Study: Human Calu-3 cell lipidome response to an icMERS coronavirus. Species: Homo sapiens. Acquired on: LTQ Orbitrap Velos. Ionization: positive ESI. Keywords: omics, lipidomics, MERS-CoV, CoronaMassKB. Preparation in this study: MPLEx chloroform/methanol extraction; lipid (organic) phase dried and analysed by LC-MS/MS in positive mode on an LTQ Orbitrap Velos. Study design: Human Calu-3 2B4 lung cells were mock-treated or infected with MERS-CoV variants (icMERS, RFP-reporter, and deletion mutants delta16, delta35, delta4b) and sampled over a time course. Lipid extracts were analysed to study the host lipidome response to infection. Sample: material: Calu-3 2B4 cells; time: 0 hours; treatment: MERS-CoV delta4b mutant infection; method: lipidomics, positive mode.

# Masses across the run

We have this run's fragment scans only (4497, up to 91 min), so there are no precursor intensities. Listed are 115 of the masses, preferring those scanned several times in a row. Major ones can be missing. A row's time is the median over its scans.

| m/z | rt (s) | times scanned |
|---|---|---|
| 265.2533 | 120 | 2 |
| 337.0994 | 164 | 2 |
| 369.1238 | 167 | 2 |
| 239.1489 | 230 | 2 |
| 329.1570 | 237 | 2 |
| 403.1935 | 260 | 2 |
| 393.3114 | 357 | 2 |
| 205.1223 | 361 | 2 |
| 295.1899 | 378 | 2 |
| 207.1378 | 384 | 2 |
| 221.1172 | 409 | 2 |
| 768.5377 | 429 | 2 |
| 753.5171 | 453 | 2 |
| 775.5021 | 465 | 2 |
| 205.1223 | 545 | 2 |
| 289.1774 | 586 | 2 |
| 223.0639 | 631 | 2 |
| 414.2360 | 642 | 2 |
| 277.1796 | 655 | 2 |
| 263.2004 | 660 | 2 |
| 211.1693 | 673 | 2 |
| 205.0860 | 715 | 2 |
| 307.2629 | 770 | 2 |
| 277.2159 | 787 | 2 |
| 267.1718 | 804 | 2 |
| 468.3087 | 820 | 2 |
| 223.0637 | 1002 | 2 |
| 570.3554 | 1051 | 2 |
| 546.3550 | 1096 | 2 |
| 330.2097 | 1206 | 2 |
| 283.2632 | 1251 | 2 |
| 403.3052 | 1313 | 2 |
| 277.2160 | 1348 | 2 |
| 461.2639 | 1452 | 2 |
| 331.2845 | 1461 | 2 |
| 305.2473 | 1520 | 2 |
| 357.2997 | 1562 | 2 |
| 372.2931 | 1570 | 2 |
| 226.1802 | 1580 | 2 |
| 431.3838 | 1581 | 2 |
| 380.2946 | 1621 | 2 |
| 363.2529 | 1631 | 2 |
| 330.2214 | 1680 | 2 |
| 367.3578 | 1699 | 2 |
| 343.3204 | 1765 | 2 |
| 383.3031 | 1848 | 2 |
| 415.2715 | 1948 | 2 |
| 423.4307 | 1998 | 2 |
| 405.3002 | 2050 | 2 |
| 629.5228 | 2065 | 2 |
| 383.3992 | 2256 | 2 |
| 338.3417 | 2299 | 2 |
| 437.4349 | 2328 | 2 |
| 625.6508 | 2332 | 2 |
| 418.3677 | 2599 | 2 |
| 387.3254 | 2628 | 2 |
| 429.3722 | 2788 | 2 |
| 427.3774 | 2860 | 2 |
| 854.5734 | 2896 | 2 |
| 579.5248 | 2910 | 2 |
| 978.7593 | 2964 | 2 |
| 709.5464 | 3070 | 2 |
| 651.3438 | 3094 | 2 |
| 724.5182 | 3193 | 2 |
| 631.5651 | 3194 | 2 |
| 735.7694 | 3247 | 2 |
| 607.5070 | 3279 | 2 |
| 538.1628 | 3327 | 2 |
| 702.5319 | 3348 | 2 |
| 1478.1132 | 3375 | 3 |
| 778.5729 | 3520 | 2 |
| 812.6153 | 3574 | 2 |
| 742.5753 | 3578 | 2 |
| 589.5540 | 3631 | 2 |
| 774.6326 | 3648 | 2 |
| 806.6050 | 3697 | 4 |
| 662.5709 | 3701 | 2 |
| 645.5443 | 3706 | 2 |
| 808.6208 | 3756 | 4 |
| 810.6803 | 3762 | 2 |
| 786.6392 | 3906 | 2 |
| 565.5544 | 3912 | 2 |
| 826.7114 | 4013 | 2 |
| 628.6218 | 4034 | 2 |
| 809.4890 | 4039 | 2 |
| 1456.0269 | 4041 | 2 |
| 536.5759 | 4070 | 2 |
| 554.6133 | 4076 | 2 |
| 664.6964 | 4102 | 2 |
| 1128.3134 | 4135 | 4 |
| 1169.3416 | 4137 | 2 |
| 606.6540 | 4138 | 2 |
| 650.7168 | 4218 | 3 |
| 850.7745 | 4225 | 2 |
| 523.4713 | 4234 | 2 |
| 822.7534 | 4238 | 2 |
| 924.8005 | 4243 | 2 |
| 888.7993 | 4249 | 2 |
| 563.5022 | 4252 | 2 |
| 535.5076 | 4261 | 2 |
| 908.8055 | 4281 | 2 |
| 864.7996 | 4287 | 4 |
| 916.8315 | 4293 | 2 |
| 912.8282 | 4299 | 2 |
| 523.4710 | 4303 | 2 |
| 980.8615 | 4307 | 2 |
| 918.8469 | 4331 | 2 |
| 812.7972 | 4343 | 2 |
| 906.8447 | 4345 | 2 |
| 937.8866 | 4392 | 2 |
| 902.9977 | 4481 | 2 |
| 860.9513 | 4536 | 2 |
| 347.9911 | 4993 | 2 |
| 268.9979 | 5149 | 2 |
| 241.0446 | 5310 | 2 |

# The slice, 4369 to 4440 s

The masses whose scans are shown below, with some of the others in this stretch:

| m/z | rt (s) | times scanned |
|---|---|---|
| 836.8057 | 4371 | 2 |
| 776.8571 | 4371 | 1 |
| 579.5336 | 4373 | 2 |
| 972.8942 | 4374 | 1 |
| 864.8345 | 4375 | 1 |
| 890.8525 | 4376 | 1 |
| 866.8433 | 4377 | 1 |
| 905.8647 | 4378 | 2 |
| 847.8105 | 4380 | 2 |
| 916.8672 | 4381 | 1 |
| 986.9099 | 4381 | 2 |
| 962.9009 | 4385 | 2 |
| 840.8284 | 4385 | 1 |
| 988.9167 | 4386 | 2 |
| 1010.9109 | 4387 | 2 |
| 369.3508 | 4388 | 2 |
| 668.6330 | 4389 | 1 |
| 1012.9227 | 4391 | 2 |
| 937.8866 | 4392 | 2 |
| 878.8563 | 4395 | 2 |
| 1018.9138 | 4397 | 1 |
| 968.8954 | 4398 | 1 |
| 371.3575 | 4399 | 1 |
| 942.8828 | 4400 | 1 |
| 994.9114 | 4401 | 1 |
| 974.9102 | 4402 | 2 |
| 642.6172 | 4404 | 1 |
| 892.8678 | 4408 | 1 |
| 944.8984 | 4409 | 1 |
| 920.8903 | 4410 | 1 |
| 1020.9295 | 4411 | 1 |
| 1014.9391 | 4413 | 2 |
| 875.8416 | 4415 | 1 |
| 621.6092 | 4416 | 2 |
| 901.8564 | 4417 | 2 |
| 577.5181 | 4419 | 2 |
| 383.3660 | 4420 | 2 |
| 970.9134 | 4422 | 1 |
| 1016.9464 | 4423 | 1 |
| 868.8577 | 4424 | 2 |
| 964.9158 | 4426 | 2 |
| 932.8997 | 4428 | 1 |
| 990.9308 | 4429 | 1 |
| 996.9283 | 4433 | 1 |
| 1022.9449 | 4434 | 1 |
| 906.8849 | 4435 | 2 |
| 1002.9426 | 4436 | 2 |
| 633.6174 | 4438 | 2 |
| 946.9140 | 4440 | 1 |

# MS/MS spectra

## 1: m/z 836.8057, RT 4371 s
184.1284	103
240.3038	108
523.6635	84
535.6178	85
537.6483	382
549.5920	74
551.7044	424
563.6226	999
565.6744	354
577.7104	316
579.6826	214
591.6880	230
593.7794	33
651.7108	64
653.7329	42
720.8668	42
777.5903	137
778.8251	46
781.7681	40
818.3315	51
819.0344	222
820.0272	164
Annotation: Tentative composition C53H106NO5+. A better scan would help confirm this.

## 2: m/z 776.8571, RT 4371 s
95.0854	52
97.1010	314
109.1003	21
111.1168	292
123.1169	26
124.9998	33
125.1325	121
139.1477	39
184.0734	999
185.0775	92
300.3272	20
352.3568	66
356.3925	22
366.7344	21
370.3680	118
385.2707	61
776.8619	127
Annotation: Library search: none. Formula: undetermined. By mass alone: 125.1325 C9H17+, 111.1168 C8H15+, 97.1010 C7H13+, 95.0854 C7H11+.

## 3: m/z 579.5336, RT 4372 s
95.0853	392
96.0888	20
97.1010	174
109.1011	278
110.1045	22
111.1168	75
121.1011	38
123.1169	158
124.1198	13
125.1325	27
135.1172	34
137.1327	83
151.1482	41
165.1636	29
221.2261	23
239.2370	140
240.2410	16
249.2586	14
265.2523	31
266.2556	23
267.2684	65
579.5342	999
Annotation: Tentative composition C37H71O4+.
Peaks:
  579.5342 C37H71O4+ precursor
  267.2684 C18H35O+
  265.2523 C18H33O+
  239.2370 C16H31O+
  221.2261 C16H29+
  165.1636 C12H21+
  151.1482 C11H19+
  137.1327 C10H17+
  135.1172 C10H15+
  125.1325 C9H17+
  123.1169 C9H15+
  121.1011 C9H13+
  111.1168 C8H15+
  109.1011 C8H13+
  97.1010 C7H13+
  95.0853 C7H11+

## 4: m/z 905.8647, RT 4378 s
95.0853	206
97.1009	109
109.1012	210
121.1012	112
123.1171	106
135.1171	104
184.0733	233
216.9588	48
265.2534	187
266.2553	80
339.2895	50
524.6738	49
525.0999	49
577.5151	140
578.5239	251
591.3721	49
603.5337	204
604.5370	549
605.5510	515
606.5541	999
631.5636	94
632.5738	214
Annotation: Tentative composition C57H113N2O5+. A better scan would help confirm this.

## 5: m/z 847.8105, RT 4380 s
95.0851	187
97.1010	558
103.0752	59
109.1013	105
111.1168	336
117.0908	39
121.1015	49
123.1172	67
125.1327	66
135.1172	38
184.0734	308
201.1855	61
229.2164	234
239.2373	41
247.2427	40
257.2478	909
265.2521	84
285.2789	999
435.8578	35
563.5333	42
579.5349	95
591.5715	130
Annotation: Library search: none. Formula: undetermined. By mass alone: 125.1327 C9H17+, 123.1172 C9H15+, 111.1168 C8H15+, 109.1013 C8H13+, 103.0752 C5H11O2+, 97.1010 C7H13+, 95.0851 C7H11+.

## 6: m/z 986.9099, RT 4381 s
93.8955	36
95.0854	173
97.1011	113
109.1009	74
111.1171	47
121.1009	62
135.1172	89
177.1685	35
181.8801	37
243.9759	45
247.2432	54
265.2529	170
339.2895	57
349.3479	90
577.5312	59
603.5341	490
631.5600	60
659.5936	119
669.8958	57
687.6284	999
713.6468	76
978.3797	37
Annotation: Level 3: TG 60:3 | C63H116O6 | [M+NH4]+. Sum composition; the individual chains are not resolved.
Peaks:
  713.6468 C47H85O4+
  687.6284 C45H83O4+
  603.5341 C39H71O4+
  349.3479 C24H45O+
  339.2895 C21H39O3+
  265.2529 C18H33O+
  135.1172 C10H15+
  121.1009 C9H13+
  111.1171 C8H15+
  109.1009 C8H13+
  97.1011 C7H13+
  95.0854 C7H11+

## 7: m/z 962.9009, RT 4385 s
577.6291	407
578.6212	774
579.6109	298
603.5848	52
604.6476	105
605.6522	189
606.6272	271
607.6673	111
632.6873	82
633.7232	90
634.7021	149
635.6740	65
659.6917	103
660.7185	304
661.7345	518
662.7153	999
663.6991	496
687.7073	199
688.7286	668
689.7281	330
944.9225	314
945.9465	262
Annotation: Tentative composition C61H118NO6+. The selected precursor is its M+2 isotope peak.

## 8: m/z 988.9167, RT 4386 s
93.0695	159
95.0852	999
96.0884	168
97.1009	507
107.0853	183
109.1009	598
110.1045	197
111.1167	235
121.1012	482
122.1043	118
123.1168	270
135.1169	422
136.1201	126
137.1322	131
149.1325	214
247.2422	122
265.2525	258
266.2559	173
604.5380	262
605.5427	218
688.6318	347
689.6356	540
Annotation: Tentative composition C63H120NO6+.

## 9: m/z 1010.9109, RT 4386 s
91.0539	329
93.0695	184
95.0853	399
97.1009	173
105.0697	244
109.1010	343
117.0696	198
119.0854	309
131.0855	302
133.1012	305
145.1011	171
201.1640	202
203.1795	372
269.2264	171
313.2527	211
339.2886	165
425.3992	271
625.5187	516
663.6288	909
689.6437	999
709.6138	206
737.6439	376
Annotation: [M+NH4]+ of TG 62:5, C65H116O6 (rule-based lipid annotation). Sum composition; the individual chains are not resolved.
Peaks:
  737.6439 C49H85O4+
  709.6138 C47H81O4+
  689.6437 C45H85O4+
  663.6288 C43H83O4+
  625.5187 C41H69O4+
  425.3992 C27H53O3+
  339.2886 C21H39O3+
  313.2527 C22H33O+
  269.2264 C20H29+
  203.1795 C15H23+
  201.1640 C15H21+
  145.1011 C11H13+
  133.1012 C10H13+
  131.0855 C10H11+
  119.0854 C9H11+
  117.0696 C9H9+
  109.1010 C8H13+
  105.0697 C8H9+
  97.1009 C7H13+
  95.0853 C7H11+
  93.0695 C7H9+
  91.0539 C7H7+

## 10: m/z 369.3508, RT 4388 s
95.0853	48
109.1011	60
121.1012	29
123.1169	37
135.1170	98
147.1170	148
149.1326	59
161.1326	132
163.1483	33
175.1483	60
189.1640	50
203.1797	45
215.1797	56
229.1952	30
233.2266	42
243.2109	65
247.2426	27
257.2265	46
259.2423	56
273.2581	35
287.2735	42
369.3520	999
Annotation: The ion is C27H45+. Likely class: Steroids and steroid derivatives.
Peaks:
  369.3520 C27H45+ precursor
  287.2735 C21H35+ (loss of C6H10)
  273.2581 C20H33+ (loss of C7H12)
  259.2423 C19H31+
  257.2265 C19H29+
  247.2426 C18H31+
  243.2109 C18H27+
  233.2266 C17H29+
  229.1952 C17H25+
  215.1797 C16H23+
  203.1797 C15H23+
  189.1640 C14H21+
  175.1483 C13H19+
  163.1483 C12H19+
  161.1326 C12H17+
  149.1326 C11H17+
  147.1170 C11H15+
  135.1170 C10H15+
  123.1169 C9H15+
  121.1012 C9H13+
  109.1011 C8H13+
  95.0853 C7H11+

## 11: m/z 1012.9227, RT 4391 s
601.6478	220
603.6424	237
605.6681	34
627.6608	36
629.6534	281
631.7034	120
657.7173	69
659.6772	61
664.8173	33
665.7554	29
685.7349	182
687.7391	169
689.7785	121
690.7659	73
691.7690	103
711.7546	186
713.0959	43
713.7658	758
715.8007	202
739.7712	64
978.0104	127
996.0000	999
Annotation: The ion is C65H122NO6+. A better scan would help confirm this.

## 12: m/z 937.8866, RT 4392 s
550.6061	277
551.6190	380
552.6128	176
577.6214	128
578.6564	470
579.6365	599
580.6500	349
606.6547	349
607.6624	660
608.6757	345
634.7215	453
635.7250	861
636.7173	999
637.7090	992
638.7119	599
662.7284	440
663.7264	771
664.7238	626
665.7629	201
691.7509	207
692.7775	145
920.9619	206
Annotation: Tentative composition C58H117N2O6+. Another ion of the same compound would help confirm this.

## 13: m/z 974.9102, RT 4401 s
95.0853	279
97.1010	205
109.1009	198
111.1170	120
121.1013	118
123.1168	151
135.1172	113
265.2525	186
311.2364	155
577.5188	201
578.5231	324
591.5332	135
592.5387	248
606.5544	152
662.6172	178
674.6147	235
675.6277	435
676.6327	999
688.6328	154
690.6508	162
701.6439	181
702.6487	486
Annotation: [M+NH4]+ of TG 59:2, C62H116O6 (rule-based lipid annotation).
Peaks:
  701.6439 C46H85O4+
  675.6277 C44H83O4+
  591.5332 C38H71O4+
  577.5188 C37H69O4+
  311.2364 C22H31O+
  265.2525 C18H33O+
  135.1172 C10H15+
  123.1168 C9H15+
  121.1013 C9H13+
  111.1170 C8H15+
  109.1009 C8H13+
  97.1010 C7H13+
  95.0853 C7H11+

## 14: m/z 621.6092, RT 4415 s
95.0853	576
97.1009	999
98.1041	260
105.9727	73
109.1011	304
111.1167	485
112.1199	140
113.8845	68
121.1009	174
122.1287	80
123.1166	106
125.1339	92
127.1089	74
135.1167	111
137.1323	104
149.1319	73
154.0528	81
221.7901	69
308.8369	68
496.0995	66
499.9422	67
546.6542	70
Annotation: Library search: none. Formula candidates: C43H77N2+, score 0.20. By mass alone: 149.1319 C11H17+, 137.1323 C10H17+, 135.1167 C10H15+, 123.1166 C9H15+, 121.1009 C9H13+, 111.1167 C8H15+, 109.1011 C8H13+, 97.1009 C7H13+, 95.0853 C7H11+.

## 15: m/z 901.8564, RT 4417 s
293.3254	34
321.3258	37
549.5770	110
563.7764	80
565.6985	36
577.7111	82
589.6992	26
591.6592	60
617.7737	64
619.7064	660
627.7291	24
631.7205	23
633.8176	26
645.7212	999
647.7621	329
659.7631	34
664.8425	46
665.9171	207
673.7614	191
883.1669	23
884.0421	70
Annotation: The ion is C59H113O5+. A better scan would help confirm this.

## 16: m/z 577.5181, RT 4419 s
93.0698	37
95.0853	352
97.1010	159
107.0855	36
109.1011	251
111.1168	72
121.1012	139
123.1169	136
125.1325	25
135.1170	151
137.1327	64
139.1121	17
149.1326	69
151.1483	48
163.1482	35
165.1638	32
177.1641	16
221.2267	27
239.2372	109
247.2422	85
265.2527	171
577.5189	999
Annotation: The ion is C37H69O4+. Likely class: Glycerolipids.
Peaks:
  577.5189 C37H69O4+ precursor
  265.2527 C18H33O+
  247.2422 C18H31+
  239.2372 C16H31O+
  221.2267 C16H29+
  177.1641 C13H21+
  165.1638 C12H21+
  163.1482 C12H19+
  151.1483 C11H19+
  149.1326 C11H17+
  139.1121 C9H15O+
  137.1327 C10H17+
  135.1170 C10H15+
  125.1325 C9H17+
  123.1169 C9H15+
  121.1012 C9H13+
  111.1168 C8H15+
  109.1011 C8H13+
  107.0855 C8H11+
  97.1010 C7H13+
  95.0853 C7H11+
  93.0698 C7H9+

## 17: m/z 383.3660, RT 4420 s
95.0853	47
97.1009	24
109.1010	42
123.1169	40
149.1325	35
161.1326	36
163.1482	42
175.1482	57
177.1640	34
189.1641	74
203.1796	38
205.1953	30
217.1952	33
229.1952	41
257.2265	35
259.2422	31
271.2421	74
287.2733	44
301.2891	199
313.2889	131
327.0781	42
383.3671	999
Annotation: The ion is C28H47+. Likely class: Steroids and steroid derivatives.
Peaks:
  383.3671 C28H47+ precursor
  313.2889 C23H37+ (loss of C5H10)
  301.2891 C22H37+ (loss of C6H10)
  287.2733 C21H35+ (loss of C7H12)
  271.2421 C20H31+
  259.2422 C19H31+
  257.2265 C19H29+
  229.1952 C17H25+
  217.1952 C16H25+
  205.1953 C15H25+
  203.1796 C15H23+
  189.1641 C14H21+
  177.1640 C13H21+
  175.1482 C13H19+
  163.1482 C12H19+
  161.1326 C12H17+
  149.1325 C11H17+
  123.1169 C9H15+
  109.1010 C8H13+
  97.1009 C7H13+
  95.0853 C7H11+

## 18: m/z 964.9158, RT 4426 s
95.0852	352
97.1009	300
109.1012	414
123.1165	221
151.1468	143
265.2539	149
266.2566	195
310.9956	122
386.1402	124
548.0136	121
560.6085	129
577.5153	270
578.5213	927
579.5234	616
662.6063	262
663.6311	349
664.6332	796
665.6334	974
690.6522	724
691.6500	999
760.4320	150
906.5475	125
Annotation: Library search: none. Formula: undetermined. By mass alone: 123.1165 C9H15+, 109.1012 C8H13+, 97.1009 C7H13+, 95.0852 C7H11+.

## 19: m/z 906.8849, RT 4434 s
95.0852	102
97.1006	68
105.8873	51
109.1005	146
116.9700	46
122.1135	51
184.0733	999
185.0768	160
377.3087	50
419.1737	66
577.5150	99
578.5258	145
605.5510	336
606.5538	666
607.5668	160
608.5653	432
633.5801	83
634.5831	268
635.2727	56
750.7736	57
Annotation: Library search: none. Formula: undetermined. By mass alone: 109.1005 C8H13+, 97.1006 C7H13+, 95.0852 C7H11+.

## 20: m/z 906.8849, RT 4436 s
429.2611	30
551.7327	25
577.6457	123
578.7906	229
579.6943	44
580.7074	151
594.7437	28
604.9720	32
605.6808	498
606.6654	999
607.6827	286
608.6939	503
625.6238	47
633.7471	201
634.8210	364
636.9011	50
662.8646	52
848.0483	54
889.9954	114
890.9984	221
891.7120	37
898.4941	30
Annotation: Tentative composition C58H116NO5+. A better scan would help confirm this.

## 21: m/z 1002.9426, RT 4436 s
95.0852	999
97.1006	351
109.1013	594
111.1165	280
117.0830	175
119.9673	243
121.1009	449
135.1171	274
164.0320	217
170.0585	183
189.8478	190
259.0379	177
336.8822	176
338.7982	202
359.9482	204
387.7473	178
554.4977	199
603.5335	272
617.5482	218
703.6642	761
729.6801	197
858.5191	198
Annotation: triacylglycerol; TG 61:2; C64H120O6; [M+NH4]+.
Peaks:
  617.5482 C40H73O4+
  603.5335 C39H71O4+
  135.1171 C10H15+
  121.1009 C9H13+
  111.1165 C8H15+
  109.1013 C8H13+
  97.1006 C7H13+
  95.0852 C7H11+

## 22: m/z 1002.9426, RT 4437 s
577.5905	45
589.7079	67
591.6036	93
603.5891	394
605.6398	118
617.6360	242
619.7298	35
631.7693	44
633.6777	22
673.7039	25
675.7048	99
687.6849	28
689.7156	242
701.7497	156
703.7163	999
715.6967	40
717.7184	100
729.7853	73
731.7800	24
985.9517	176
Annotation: Tentative composition C64H124NO6+. A better scan would help confirm this.

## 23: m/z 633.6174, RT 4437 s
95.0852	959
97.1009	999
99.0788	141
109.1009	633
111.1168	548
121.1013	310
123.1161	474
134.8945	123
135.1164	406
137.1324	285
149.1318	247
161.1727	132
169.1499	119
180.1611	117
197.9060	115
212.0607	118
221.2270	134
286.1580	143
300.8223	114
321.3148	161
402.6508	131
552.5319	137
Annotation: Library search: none. Formula candidates: C42H81O3+, score 0.81. The first would be C42H80O3 as [M+H]+. If C42H81O3+: fragments: 321.3148 C22H41O+, 221.2270 C16H29+, 149.1318 C11H17+, 137.1324 C10H17+, 135.1164 C10H15+, 123.1161 C9H15+, 121.1013 C9H13+, 111.1168 C8H15+, 109.1009 C8H13+, 97.1009 C7H13+, 95.0852 C7H11+.

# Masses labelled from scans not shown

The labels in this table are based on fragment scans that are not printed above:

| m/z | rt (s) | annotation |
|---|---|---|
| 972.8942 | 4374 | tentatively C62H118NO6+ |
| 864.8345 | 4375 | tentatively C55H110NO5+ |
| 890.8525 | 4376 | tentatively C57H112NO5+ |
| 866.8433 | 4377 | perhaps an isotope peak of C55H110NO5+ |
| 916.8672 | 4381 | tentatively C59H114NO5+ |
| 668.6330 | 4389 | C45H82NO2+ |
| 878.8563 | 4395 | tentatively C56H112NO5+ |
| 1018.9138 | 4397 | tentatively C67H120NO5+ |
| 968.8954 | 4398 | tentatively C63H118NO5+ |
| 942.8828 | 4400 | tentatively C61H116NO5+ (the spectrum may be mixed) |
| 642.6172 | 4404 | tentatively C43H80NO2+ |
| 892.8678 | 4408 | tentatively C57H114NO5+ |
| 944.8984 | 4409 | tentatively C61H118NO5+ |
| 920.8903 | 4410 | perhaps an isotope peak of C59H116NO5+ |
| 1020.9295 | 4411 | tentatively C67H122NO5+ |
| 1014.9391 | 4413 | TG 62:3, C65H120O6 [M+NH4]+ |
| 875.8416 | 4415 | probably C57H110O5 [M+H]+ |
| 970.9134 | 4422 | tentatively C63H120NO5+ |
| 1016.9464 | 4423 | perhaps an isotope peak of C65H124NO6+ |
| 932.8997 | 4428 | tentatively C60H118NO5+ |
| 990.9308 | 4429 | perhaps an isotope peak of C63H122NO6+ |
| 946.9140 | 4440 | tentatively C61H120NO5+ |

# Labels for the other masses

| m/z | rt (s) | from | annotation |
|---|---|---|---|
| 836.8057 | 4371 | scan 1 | tentatively C53H106NO5+ |
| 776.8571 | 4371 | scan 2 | unassigned |
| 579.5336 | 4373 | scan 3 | tentatively C37H71O4+ |
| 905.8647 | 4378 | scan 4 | tentatively C57H113N2O5+ |
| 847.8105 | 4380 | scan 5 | unassigned |
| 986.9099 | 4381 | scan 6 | TG 60:3, C63H116O6 [M+NH4]+ |
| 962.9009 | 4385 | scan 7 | perhaps an isotope peak of C61H118NO6+ |
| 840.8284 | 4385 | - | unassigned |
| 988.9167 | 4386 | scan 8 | perhaps an isotope peak of C63H120NO6+ |
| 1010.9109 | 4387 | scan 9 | TG 62:5, C65H116O6 [M+NH4]+ |
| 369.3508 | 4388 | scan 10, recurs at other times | C27H45+ (perhaps background, or a peak's tail) |
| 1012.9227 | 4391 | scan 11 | probably C65H122NO6+ |
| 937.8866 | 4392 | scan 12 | tentatively C58H117N2O6+ |
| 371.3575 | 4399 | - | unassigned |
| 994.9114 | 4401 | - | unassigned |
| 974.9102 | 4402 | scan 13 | TG 59:2, C62H116O6 [M+NH4]+ |
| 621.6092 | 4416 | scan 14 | unassigned |
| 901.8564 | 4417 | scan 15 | probably C59H113O5+ |
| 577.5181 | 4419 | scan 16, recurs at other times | C37H69O4+ (perhaps background, or a peak's tail) |
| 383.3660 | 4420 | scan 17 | C28H47+ |
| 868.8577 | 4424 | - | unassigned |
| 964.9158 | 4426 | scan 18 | unassigned |
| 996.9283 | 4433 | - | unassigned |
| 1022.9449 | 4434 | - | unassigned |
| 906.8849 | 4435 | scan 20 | tentatively C58H116NO5+ |
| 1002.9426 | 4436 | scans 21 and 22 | TG 61:2, C64H120O6 [M+NH4]+ |
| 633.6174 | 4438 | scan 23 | unassigned |